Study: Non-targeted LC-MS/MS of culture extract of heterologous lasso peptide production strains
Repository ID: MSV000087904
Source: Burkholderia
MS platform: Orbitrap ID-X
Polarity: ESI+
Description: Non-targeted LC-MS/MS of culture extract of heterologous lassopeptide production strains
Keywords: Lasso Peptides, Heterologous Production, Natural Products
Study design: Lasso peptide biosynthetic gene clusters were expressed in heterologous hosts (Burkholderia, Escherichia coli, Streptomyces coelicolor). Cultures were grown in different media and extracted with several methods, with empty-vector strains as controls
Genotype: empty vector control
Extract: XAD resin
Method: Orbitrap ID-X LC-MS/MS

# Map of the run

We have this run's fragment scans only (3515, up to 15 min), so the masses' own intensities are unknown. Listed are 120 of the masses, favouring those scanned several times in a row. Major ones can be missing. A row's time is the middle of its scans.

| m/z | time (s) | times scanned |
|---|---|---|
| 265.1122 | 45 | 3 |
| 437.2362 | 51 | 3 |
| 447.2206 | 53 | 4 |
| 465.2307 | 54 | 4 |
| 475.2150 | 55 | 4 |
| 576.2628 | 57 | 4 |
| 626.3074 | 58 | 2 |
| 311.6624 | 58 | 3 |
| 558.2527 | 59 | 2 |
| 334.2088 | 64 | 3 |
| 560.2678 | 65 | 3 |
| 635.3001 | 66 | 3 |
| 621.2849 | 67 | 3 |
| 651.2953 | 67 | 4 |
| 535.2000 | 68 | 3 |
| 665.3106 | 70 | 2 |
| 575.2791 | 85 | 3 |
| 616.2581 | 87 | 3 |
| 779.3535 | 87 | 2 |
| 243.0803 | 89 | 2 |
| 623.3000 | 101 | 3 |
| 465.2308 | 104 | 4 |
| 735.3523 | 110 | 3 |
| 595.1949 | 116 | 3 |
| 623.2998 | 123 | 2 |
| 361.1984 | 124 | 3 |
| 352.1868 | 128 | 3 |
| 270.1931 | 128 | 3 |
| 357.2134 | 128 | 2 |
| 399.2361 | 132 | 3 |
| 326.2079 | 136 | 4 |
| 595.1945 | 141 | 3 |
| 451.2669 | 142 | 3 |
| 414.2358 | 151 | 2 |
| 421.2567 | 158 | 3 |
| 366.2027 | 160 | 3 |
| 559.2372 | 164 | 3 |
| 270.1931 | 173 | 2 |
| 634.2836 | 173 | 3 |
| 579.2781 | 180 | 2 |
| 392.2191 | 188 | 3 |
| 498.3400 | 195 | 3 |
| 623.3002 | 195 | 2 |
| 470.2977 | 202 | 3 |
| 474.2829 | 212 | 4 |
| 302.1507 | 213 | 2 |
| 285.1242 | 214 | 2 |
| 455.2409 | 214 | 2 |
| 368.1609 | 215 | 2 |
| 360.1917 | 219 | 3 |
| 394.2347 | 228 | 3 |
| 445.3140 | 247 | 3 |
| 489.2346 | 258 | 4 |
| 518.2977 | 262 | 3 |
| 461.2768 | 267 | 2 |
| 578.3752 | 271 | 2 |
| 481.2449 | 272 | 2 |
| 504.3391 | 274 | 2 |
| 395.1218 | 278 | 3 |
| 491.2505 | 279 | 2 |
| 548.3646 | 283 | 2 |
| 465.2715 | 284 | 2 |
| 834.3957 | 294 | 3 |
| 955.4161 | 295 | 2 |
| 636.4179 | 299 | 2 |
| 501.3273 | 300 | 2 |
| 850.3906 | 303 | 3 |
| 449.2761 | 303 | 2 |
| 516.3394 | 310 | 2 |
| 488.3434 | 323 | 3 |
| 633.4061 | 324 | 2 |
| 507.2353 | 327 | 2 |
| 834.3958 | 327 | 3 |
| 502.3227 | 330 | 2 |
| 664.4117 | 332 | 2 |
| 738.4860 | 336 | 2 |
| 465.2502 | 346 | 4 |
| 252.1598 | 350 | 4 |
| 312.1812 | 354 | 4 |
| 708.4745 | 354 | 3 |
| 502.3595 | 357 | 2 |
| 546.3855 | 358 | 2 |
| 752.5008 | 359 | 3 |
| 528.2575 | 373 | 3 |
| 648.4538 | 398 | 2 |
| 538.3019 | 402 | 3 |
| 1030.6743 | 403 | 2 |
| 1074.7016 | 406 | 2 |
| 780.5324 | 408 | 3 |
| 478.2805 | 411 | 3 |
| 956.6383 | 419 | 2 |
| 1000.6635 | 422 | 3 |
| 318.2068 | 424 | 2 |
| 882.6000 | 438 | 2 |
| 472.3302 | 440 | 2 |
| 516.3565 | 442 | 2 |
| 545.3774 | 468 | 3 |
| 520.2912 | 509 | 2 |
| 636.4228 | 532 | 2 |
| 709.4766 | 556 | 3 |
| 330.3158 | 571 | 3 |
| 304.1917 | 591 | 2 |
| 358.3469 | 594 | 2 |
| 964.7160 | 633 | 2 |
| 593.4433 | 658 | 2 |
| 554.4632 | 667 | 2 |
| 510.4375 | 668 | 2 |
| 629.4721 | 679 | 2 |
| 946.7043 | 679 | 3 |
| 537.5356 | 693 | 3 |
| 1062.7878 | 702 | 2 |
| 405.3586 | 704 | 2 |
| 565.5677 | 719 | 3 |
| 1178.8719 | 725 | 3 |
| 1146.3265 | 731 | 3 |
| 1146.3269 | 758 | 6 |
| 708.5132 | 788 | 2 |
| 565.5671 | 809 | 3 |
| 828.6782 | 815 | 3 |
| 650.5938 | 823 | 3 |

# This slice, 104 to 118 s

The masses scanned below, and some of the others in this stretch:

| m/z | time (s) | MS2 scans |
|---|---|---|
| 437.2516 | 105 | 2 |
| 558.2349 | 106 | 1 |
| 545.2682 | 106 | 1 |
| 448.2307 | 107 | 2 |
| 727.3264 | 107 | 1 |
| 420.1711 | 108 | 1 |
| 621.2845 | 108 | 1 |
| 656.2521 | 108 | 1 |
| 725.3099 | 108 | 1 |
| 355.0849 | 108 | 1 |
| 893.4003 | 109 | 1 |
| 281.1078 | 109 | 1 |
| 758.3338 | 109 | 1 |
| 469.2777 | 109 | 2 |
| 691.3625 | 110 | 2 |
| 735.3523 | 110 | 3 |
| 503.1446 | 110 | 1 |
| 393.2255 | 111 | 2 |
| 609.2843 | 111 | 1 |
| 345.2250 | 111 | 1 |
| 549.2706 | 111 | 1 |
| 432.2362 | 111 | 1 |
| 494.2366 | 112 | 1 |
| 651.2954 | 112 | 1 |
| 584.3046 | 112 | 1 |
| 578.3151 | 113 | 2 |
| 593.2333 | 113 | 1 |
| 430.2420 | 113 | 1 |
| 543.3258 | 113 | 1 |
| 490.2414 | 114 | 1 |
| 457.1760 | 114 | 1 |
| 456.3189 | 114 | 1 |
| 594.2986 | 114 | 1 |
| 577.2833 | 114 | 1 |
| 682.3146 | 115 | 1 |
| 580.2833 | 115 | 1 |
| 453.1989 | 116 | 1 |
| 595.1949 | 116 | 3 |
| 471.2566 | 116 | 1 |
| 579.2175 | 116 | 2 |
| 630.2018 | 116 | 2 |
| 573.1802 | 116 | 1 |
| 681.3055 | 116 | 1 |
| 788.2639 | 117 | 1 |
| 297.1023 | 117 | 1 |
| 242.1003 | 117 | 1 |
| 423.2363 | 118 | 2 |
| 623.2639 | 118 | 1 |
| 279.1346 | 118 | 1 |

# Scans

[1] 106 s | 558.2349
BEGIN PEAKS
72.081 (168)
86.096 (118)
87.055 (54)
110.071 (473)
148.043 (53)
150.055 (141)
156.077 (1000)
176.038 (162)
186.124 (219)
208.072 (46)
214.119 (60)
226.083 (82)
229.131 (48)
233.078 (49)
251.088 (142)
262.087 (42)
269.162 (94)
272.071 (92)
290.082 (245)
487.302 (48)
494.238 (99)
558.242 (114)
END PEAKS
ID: Fragments with one fitting formula: 156.077 C6H10N3O2+, 110.071 C5H8N3+, 87.055 C3H7N2O+, 86.096 C5H12N+, 72.081 C4H10N+. Possible markers: 110.071 (histidine immonium). No formula scored well. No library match.

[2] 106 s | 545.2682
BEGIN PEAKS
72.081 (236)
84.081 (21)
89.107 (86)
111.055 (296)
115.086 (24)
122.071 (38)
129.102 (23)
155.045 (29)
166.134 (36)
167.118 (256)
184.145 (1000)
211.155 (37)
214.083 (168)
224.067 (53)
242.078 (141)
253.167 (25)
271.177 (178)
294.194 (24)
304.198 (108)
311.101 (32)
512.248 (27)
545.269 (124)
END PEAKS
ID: Fragments with one fitting formula: 167.118 C9H15N2O+, 111.055 C5H7N2O+, 89.107 C4H13N2+, 72.081 C4H10N+. No formula scored well. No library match.

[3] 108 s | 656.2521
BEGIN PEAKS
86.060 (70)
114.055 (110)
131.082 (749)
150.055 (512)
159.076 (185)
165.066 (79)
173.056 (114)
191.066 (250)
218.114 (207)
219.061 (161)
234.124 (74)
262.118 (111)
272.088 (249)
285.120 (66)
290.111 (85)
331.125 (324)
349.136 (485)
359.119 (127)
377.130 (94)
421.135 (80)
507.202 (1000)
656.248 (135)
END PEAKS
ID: Ion formula C24H39N7NaO13+; adduct and structure open. Another ion of the same compound would help confirm this.
Fragment ions:
- 656.248 precursor
- 507.202 C16H32N6NaO11+
- 349.136 C12H21N4O8+
- 290.111 C12H17N3NaO4+
- 285.120 C11H17N4O5+
- 272.088 C10H14N3O6+
- 262.118 C13H16N3O3+
- 234.124 C12H16N3O2+
- 219.061 C7H11N2O6+
- 173.056 C6H9N2O4+
- 165.066 C8H9N2O2+
- 159.076 C6H11N2O3+
- 150.055 C8H8NO2+
- 131.082 C5H11N2O2+
- 114.055 C5H8NO2+
- 86.060 C4H8NO+

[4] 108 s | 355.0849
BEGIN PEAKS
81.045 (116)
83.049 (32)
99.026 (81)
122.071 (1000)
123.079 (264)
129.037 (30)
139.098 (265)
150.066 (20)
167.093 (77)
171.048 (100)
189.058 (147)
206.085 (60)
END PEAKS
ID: Fragments with one fitting formula: 167.093 C7H11N4O+, 139.098 C6H11N4+, 122.071 C6H8N3+, 81.045 C4H5N2+. No formula scored well. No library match.

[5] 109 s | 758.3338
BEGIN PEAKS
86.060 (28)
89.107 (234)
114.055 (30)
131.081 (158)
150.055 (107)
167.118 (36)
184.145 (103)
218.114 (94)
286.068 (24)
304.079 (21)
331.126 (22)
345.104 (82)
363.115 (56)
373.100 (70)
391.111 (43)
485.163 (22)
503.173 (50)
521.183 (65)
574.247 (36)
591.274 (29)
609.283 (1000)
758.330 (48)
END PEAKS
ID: Fragments with one fitting formula: 131.081 C5H11N2O2+, 89.107 C4H13N2+. No formula scored well. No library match.

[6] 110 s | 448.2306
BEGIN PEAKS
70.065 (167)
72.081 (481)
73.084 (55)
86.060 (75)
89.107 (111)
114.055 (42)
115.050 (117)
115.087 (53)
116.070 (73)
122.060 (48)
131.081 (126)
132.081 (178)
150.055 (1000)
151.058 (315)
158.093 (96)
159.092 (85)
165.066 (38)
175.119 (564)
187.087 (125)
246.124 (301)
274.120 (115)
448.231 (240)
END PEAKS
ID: Ion formula probably C20H30N7O5+.
Fragment ions:
- 448.231 precursor
- 274.120 C14H16N3O3+
- 246.124 C13H16N3O2+
- 187.087 C11H11N2O+
- 175.119 C6H15N4O2+
- 159.092 C10H11N2+
- 158.093 C6H12N3O2+
- 150.055 C8H8NO2+
- 132.081 C9H10N+
- 131.081 C5H11N2O2+
- 122.060 C7H8NO+
- 116.070 C5H10NO2+
- 115.087 C5H11N2O+
- 115.050 C4H7N2O2+
- 114.055 C5H8NO2+
- 89.107 C4H13N2+
- 86.060 C4H8NO+
- 72.081 C4H10N+
- 70.065 C4H8N+
Possible structures for C20H29N7O5 [M+H]+ (probability):
- NC(N)=NCCCC(NC(=O)C(Cc1c[nH]c2ccccc12)NC(=O)C(N)CO)C(=O)O (0.32)
- tryptophylserylarginine, NC(N)=NCCCC(NC(=O)C(CO)NC(=O)C(N)Cc1c[nH]c2ccccc12)C(=O)O (0.11)
- not listed (0.57)

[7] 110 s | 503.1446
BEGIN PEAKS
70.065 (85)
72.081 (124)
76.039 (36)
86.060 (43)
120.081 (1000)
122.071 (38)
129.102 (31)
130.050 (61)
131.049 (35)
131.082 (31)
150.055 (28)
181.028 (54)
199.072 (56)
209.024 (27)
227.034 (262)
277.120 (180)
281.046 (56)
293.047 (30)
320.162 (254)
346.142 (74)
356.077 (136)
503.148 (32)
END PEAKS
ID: Fragments with one fitting formula: 130.050 C5H8NO3+, 120.081 C8H10N+, 72.081 C4H10N+, 70.065 C4H8N+. Possible markers: 120.081 (phenylalanine immonium). No formula scored well. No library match.

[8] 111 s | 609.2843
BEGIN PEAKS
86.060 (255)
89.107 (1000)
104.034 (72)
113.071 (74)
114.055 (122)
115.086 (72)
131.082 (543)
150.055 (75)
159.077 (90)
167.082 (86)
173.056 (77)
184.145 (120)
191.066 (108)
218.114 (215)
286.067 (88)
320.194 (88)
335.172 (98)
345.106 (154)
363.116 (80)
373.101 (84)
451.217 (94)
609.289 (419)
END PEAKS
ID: Fragments with one fitting formula: 173.056 C6H9N2O4+, 167.082 C8H11N2O2+, 159.077 C6H11N2O3+, 131.082 C5H11N2O2+, 115.086 C5H11N2O+, 114.055 C5H8NO2+, 113.071 C5H9N2O+, 104.034 C3H6NO3+, 89.107 C4H13N2+, 86.060 C4H8NO+. No formula scored well. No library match.

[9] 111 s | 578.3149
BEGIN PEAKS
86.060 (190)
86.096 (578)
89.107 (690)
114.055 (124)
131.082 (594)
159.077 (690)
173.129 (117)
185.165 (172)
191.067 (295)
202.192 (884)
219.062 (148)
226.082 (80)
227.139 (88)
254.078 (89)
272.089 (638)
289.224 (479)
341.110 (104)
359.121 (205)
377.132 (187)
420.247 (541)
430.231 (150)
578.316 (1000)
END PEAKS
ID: Ion formula probably C23H44N7O10+.
Fragment ions:
- 578.316 precursor
- 430.231 C18H32N5O7+
- 359.121 C13H19N4O8+
- 341.110 C15H19NO8+•
- 289.224 C13H29N4O3+
- 227.139 C11H19N2O3+
- 226.082 C9H12N3O4+
- 219.062 C7H11N2O6+
- 202.192 C10H24N3O+
- 191.067 C6H11N2O5+
- 185.165 C10H21N2O+
- 173.129 C8H17N2O2+
- 159.077 C6H11N2O3+
- 131.082 C5H11N2O2+
- 114.055 C5H8NO2+
- 89.107 C4H13N2+
- 86.096 C5H12N+
- 86.060 C4H8NO+

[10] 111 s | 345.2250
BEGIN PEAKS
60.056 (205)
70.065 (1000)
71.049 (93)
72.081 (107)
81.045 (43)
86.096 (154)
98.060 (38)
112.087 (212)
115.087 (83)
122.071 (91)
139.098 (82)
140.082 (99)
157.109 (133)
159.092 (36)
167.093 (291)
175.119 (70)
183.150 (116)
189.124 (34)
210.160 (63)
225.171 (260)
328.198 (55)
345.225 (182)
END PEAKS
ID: [M+H]+ of C14H28N6O4; a weak lead is Arg-Leu-Gly, CC(C)CC(NC(=O)C(N)CCCN=C(N)N)C(=O)NCC(=O)O or something close to it. Class: Polypeptides.
Fragment ions:
- 345.225 precursor
- 328.198 C14H26N5O4+ (NH3 lost)
- 225.171 C11H21N4O+
- 210.160 C11H20N3O+
- 183.150 C10H19N2O+
- 175.119 C6H15N4O2+
- 167.093 C7H11N4O+
- 157.109 C6H13N4O+
- 140.082 C6H10N3O+
- 139.098 C6H11N4+
- 122.071 C6H8N3+
- 115.087 C5H11N2O+
- 112.087 C5H10N3+
- 86.096 C5H12N+
- 81.045 C4H5N2+
- 72.081 C4H10N+
- 71.049 C4H7O+
- 70.065 C4H8N+
Possible structures for C14H28N6O4 [M+H]+ (probability):
- Arg-Leu-Gly, CC(C)CC(NC(=O)C(N)CCCN=C(N)N)C(=O)NCC(=O)O (0.18)
- Arg-Ile-Gly, CCC(C)C(NC(=O)C(N)CCCN=C(N)N)C(=O)NCC(=O)O (0.08)
- not listed (0.74)

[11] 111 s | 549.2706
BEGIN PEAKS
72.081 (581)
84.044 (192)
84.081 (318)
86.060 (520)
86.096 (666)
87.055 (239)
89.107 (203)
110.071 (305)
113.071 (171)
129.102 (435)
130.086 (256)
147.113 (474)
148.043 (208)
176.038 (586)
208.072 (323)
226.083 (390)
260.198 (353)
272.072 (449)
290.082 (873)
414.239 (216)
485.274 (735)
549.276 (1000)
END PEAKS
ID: Fragments with one fitting formula: 147.113 C6H15N2O2+, 130.086 C6H12NO2+, 129.102 C6H13N2O+, 113.071 C5H9N2O+, 110.071 C5H8N3+, 89.107 C4H13N2+, 87.055 C3H7N2O+, 86.096 C5H12N+, 86.060 C4H8NO+, 84.081 C5H10N+, 84.044 C4H6NO+, 72.081 C4H10N+. Possible markers: 110.071 (histidine immonium), 86.096 (leucine or isoleucine immonium), 84.081 (lysine or pipecolate immonium). No formula scored well. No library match.

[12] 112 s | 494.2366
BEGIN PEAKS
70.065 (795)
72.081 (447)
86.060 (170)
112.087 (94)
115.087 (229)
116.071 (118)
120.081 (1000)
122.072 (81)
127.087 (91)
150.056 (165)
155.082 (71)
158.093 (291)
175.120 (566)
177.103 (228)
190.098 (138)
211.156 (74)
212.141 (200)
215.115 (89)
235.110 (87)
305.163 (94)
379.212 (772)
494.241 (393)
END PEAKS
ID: Ion formula probably C21H32N7O7+.
Fragment ions:
- 494.241 precursor
- 211.156 C10H19N4O+
- 190.098 C10H12N3O+
- 177.103 C10H13N2O+
- 175.120 C6H15N4O2+
- 158.093 C6H12N3O2+
- 155.082 C7H11N2O2+
- 150.056 C8H8NO2+
- 127.087 C6H11N2O+
- 122.072 C6H8N3+
- 120.081 C8H10N+
- 116.071 C5H10NO2+
- 115.087 C5H11N2O+
- 112.087 C5H10N3+
- 86.060 C4H8NO+
- 72.081 C4H10N+
- 70.065 C4H8N+

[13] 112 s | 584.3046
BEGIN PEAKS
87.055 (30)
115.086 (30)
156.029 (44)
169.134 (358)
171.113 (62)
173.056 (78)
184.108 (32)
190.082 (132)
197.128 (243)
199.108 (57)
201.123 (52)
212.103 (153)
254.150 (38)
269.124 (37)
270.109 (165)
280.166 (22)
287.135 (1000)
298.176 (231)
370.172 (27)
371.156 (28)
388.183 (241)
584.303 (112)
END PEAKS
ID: Ion formula probably C25H42N7O9+.
Fragment ions:
- 584.303 precursor
- 388.183 C15H26N5O7+
- 298.176 C14H24N3O4+
- 287.135 C11H19N4O5+
- 270.109 C11H16N3O5+
- 212.103 C9H14N3O3+
- 201.123 C9H17N2O3+
- 199.108 C9H15N2O3+
- 197.128 C10H17N2O2+
- 190.082 C6H12N3O4+
- 173.056 C6H9N2O4+
- 171.113 C8H15N2O2+
- 169.134 C9H17N2O+
- 156.029 C6H6NO4+

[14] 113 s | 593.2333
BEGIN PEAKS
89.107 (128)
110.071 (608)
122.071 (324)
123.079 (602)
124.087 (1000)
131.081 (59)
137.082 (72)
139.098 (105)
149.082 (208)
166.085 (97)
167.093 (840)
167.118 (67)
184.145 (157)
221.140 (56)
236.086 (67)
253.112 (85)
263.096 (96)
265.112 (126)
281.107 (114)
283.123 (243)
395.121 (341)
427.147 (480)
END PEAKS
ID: Fragments with one fitting formula: 167.118 C9H15N2O+, 167.093 C7H11N4O+, 149.082 C7H9N4+, 139.098 C6H11N4+, 137.082 C6H9N4+, 131.081 C5H11N2O2+, 124.087 C6H10N3+, 122.071 C6H8N3+, 110.071 C5H8N3+, 89.107 C4H13N2+. Possible markers: 110.071 (histidine immonium). No formula scored well. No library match.

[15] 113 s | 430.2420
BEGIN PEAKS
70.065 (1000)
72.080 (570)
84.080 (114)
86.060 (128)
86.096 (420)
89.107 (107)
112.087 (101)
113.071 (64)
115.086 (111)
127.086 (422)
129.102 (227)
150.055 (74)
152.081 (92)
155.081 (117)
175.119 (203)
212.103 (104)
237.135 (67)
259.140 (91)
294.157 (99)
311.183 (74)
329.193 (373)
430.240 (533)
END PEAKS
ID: Fragments with one fitting formula: 152.081 C7H10N3O+, 129.102 C6H13N2O+, 127.086 C6H11N2O+, 115.086 C5H11N2O+, 113.071 C5H9N2O+, 112.087 C5H10N3+, 89.107 C4H13N2+, 86.096 C5H12N+, 86.060 C4H8NO+, 84.080 C5H10N+, 72.080 C4H10N+, 70.065 C4H8N+. Possible markers: 86.096 (leucine or isoleucine immonium), 70.065 (proline immonium). No formula scored well. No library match.

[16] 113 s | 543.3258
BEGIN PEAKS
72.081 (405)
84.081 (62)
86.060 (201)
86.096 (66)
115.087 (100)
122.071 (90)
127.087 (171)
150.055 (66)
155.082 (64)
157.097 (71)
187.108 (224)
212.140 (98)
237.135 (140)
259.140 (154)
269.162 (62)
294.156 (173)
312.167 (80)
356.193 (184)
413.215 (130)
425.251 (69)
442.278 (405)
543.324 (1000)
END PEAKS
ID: Level 4: C23H42N8O7 | [M+H]+.
Fragment ions:
- 543.324 precursor
- 442.278 C19H36N7O5+
- 425.251 C19H33N6O5+
- 413.215 C17H29N6O6+
- 356.193 C15H26N5O5+
- 312.167 C13H22N5O4+
- 294.156 C13H20N5O3+
- 269.162 C12H21N4O3+
- 259.140 C10H19N4O4+
- 237.135 C11H17N4O2+
- 212.140 C10H18N3O2+
- 187.108 C8H15N2O3+
- 157.097 C7H13N2O2+
- 155.082 C7H11N2O2+
- 150.055 C8H8NO2+
- 127.087 C6H11N2O+
- 122.071 C6H8N3+
- 115.087 C5H11N2O+
- 86.096 C5H12N+
- 86.060 C4H8NO+
- 84.081 C5H10N+
- 72.081 C4H10N+

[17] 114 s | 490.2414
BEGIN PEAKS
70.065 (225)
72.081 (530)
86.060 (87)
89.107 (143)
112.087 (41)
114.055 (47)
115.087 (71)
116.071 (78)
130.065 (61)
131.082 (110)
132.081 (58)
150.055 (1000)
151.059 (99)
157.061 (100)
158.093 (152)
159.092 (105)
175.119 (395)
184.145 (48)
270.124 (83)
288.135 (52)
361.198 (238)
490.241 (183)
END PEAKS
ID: Ion formula probably C22H32N7O6+. Another ion of the same compound would help confirm this.
Fragment ions:
- 490.241 precursor
- 361.198 C17H25N6O3+
- 288.135 C15H18N3O3+
- 270.124 C15H16N3O2+
- 184.145 C9H18N3O+
- 175.119 C6H15N4O2+
- 159.092 C10H11N2+
- 158.093 C6H12N3O2+
- 157.061 C6H9N2O3+
- 150.055 C8H8NO2+
- 132.081 C9H10N+
- 131.082 C5H11N2O2+
- 130.065 C9H8N+
- 116.071 C5H10NO2+
- 115.087 C5H11N2O+
- 114.055 C5H8NO2+
- 112.087 C5H10N3+
- 89.107 C4H13N2+
- 86.060 C4H8NO+
- 72.081 C4H10N+
- 70.065 C4H8N+

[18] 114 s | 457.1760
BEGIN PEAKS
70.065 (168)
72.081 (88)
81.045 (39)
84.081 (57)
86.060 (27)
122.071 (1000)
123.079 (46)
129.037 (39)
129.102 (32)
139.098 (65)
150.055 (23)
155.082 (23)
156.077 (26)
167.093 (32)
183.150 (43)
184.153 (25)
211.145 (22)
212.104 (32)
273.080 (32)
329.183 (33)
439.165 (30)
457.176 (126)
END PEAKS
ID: Candidate ion formulas, none certain: C19H29N4O7S+ 0.58. If right, neutral C19H28N4O7S, [M+H]+. If C19H29N4O7S+: peaks explained: 183.150 C10H19N2O+, 139.098 C6H11N4+, 122.071 C6H8N3+, 84.081 C5H10N+, 72.081 C4H10N+, 70.065 C4H8N+. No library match.

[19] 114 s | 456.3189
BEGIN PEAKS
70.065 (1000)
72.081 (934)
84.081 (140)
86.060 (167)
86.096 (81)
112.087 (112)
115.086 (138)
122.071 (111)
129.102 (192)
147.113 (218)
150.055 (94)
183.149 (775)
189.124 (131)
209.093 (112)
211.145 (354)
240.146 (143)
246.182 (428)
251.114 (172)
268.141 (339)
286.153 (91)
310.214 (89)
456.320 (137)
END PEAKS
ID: Ion C22H42N5O5+, likely [M+H]+ of C22H41N5O5; structure open.
Fragment ions:
- 456.320 precursor
- 268.141 C11H18N5O3+
- 246.182 C11H24N3O3+
- 240.146 C10H18N5O2+
- 211.145 C11H19N2O2+
- 209.093 C10H13N2O3+
- 189.124 C8H17N2O3+
- 183.149 C10H19N2O+
- 150.055 C8H8NO2+
- 147.113 C6H15N2O2+
- 129.102 C6H13N2O+
- 122.071 C6H8N3+
- 115.086 C5H11N2O+
- 112.087 C5H10N3+
- 86.096 C5H12N+
- 86.060 C4H8NO+
- 84.081 C5H10N+
- 72.081 C4H10N+
- 70.065 C4H8N+

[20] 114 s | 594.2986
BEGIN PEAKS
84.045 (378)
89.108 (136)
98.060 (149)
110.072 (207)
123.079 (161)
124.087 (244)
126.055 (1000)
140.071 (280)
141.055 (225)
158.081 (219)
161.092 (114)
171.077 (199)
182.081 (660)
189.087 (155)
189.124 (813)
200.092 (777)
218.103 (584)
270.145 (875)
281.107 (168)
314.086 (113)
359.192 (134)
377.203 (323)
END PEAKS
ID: Fragments with one fitting formula: 171.077 C7H11N2O3+, 161.092 C6H13N2O3+, 158.081 C7H12NO3+, 141.055 C7H9O3+, 140.071 C7H10NO2+, 126.055 C6H8NO2+, 124.087 C6H10N3+, 110.072 C5H8N3+, 98.060 C5H8NO+, 89.108 C4H13N2+, 84.045 C4H6NO+. Possible markers: 110.072 (histidine immonium), 84.045 (glutamate or glutamine fragment). Candidate ion formulas, none certain: C24H44N5O12+ 0.08. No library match.

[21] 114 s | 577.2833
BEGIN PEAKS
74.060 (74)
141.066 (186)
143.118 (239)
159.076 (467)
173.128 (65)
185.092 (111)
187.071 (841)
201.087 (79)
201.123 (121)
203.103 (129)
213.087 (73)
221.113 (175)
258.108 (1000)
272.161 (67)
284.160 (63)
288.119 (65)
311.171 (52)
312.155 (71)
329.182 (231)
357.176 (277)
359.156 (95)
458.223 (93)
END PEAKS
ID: Ion C23H41N6O11+, likely [M+H]+ of C23H40N6O11; structure open. This scan alone may not settle the call.
Fragment ions:
- 458.223 C19H32N5O8+
- 312.155 C14H22N3O5+
- 311.171 C14H23N4O4+
- 288.119 C11H18N3O6+
- 284.160 C13H22N3O4+
- 272.161 C12H22N3O4+
- 258.108 C10H16N3O5+
- 221.113 C8H17N2O5+
- 213.087 C9H13N2O4+
- 203.103 C8H15N2O4+
- 201.123 C9H17N2O3+
- 201.087 C8H13N2O4+
- 187.071 C7H11N2O4+
- 185.092 C8H13N2O3+
- 173.128 C8H17N2O2+
- 159.076 C6H11N2O3+
- 143.118 C7H15N2O+
- 141.066 C6H9N2O2+
- 74.060 C3H8NO+
Possible structures for C23H40N6O11 [M+H]+ (probability):
- CC(C)C(NC(=O)C(N)C(C)O)C(=O)NC(CC(=O)O)C(=O)NC(CC(=O)O)C(=O)NC(CCCCN)C(=O)O (in silico) (0.11)
- not listed (0.89)

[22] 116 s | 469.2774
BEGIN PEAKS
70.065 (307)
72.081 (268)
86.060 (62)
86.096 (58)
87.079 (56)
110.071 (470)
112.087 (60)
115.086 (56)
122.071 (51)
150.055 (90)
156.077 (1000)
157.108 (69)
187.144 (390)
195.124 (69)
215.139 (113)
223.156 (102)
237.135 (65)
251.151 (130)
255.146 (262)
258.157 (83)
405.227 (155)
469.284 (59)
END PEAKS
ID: Ion C21H37N6O6+, likely [M+H]+ of C21H36N6O6; structure open.
Fragment ions:
- 258.157 C10H20N5O3+
- 255.146 C11H19N4O3+
- 251.151 C12H19N4O2+
- 237.135 C11H17N4O2+
- 223.156 C11H19N4O+
- 215.139 C10H19N2O3+
- 195.124 C9H15N4O+
- 187.144 C9H19N2O2+
- 157.108 C6H13N4O+
- 156.077 C6H10N3O2+
- 150.055 C8H8NO2+
- 122.071 C6H8N3+
- 115.086 C5H11N2O+
- 112.087 C5H10N3+
- 110.071 C5H8N3+
- 86.096 C5H12N+
- 86.060 C4H8NO+
- 72.081 C4H10N+
- 70.065 C4H8N+

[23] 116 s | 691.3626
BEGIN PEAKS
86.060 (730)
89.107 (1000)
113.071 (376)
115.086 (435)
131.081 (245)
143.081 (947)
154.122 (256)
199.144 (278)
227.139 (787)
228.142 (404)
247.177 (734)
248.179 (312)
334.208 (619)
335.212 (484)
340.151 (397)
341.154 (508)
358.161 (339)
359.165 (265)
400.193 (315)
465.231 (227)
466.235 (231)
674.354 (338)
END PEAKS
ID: Fragments with one fitting formula: 143.081 C6H11N2O2+, 131.081 C5H11N2O2+, 115.086 C5H11N2O+, 113.071 C5H9N2O+, 89.107 C4H13N2+, 86.060 C4H8NO+. No formula scored well. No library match.

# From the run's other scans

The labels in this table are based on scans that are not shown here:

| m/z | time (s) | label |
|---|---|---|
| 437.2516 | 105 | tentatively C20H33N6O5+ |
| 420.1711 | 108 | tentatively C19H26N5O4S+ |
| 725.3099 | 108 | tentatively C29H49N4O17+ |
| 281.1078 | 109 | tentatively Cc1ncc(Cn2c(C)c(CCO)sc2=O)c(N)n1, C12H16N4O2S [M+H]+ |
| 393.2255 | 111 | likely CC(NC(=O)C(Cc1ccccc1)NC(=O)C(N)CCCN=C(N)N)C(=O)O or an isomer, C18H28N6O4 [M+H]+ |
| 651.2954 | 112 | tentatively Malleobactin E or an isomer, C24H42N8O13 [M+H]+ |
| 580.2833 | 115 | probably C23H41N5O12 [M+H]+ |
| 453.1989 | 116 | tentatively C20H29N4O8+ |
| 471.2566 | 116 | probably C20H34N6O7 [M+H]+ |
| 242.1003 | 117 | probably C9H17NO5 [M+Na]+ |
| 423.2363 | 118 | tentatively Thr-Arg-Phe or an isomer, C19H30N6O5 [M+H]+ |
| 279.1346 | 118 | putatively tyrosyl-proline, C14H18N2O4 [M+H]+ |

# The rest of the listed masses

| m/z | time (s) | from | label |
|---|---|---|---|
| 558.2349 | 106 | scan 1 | unknown |
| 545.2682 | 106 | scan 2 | unknown |
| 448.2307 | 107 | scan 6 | tentatively C20H30N7O5+ |
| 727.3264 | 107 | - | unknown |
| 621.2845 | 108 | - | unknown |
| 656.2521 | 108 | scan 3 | probably C24H39N7NaO13+ |
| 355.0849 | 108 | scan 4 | unknown |
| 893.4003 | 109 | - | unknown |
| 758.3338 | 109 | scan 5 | unknown |
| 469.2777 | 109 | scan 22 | probably C21H36N6O6 [M+H]+ |
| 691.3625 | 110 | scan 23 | unknown |
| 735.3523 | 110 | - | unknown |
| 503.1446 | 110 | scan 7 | unknown |
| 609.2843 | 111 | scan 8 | unknown |
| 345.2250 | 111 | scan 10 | tentatively Arg-Leu-Gly or an isomer, C14H28N6O4 [M+H]+ |
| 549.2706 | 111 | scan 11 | unknown |
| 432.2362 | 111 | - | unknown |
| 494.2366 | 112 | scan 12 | tentatively C21H32N7O7+ |
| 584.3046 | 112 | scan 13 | tentatively C25H42N7O9+ |
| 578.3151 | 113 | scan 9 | tentatively C23H44N7O10+ |
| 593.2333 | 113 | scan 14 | unknown |
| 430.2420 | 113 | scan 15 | unknown |
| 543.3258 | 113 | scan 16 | probably C23H42N8O7 [M+H]+ |
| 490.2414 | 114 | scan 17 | tentatively C22H32N7O6+ |
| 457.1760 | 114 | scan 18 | unknown |
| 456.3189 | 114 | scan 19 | probably C22H41N5O5 [M+H]+ |
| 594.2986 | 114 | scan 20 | unknown |
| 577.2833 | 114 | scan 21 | probably C23H40N6O11 [M+H]+ |
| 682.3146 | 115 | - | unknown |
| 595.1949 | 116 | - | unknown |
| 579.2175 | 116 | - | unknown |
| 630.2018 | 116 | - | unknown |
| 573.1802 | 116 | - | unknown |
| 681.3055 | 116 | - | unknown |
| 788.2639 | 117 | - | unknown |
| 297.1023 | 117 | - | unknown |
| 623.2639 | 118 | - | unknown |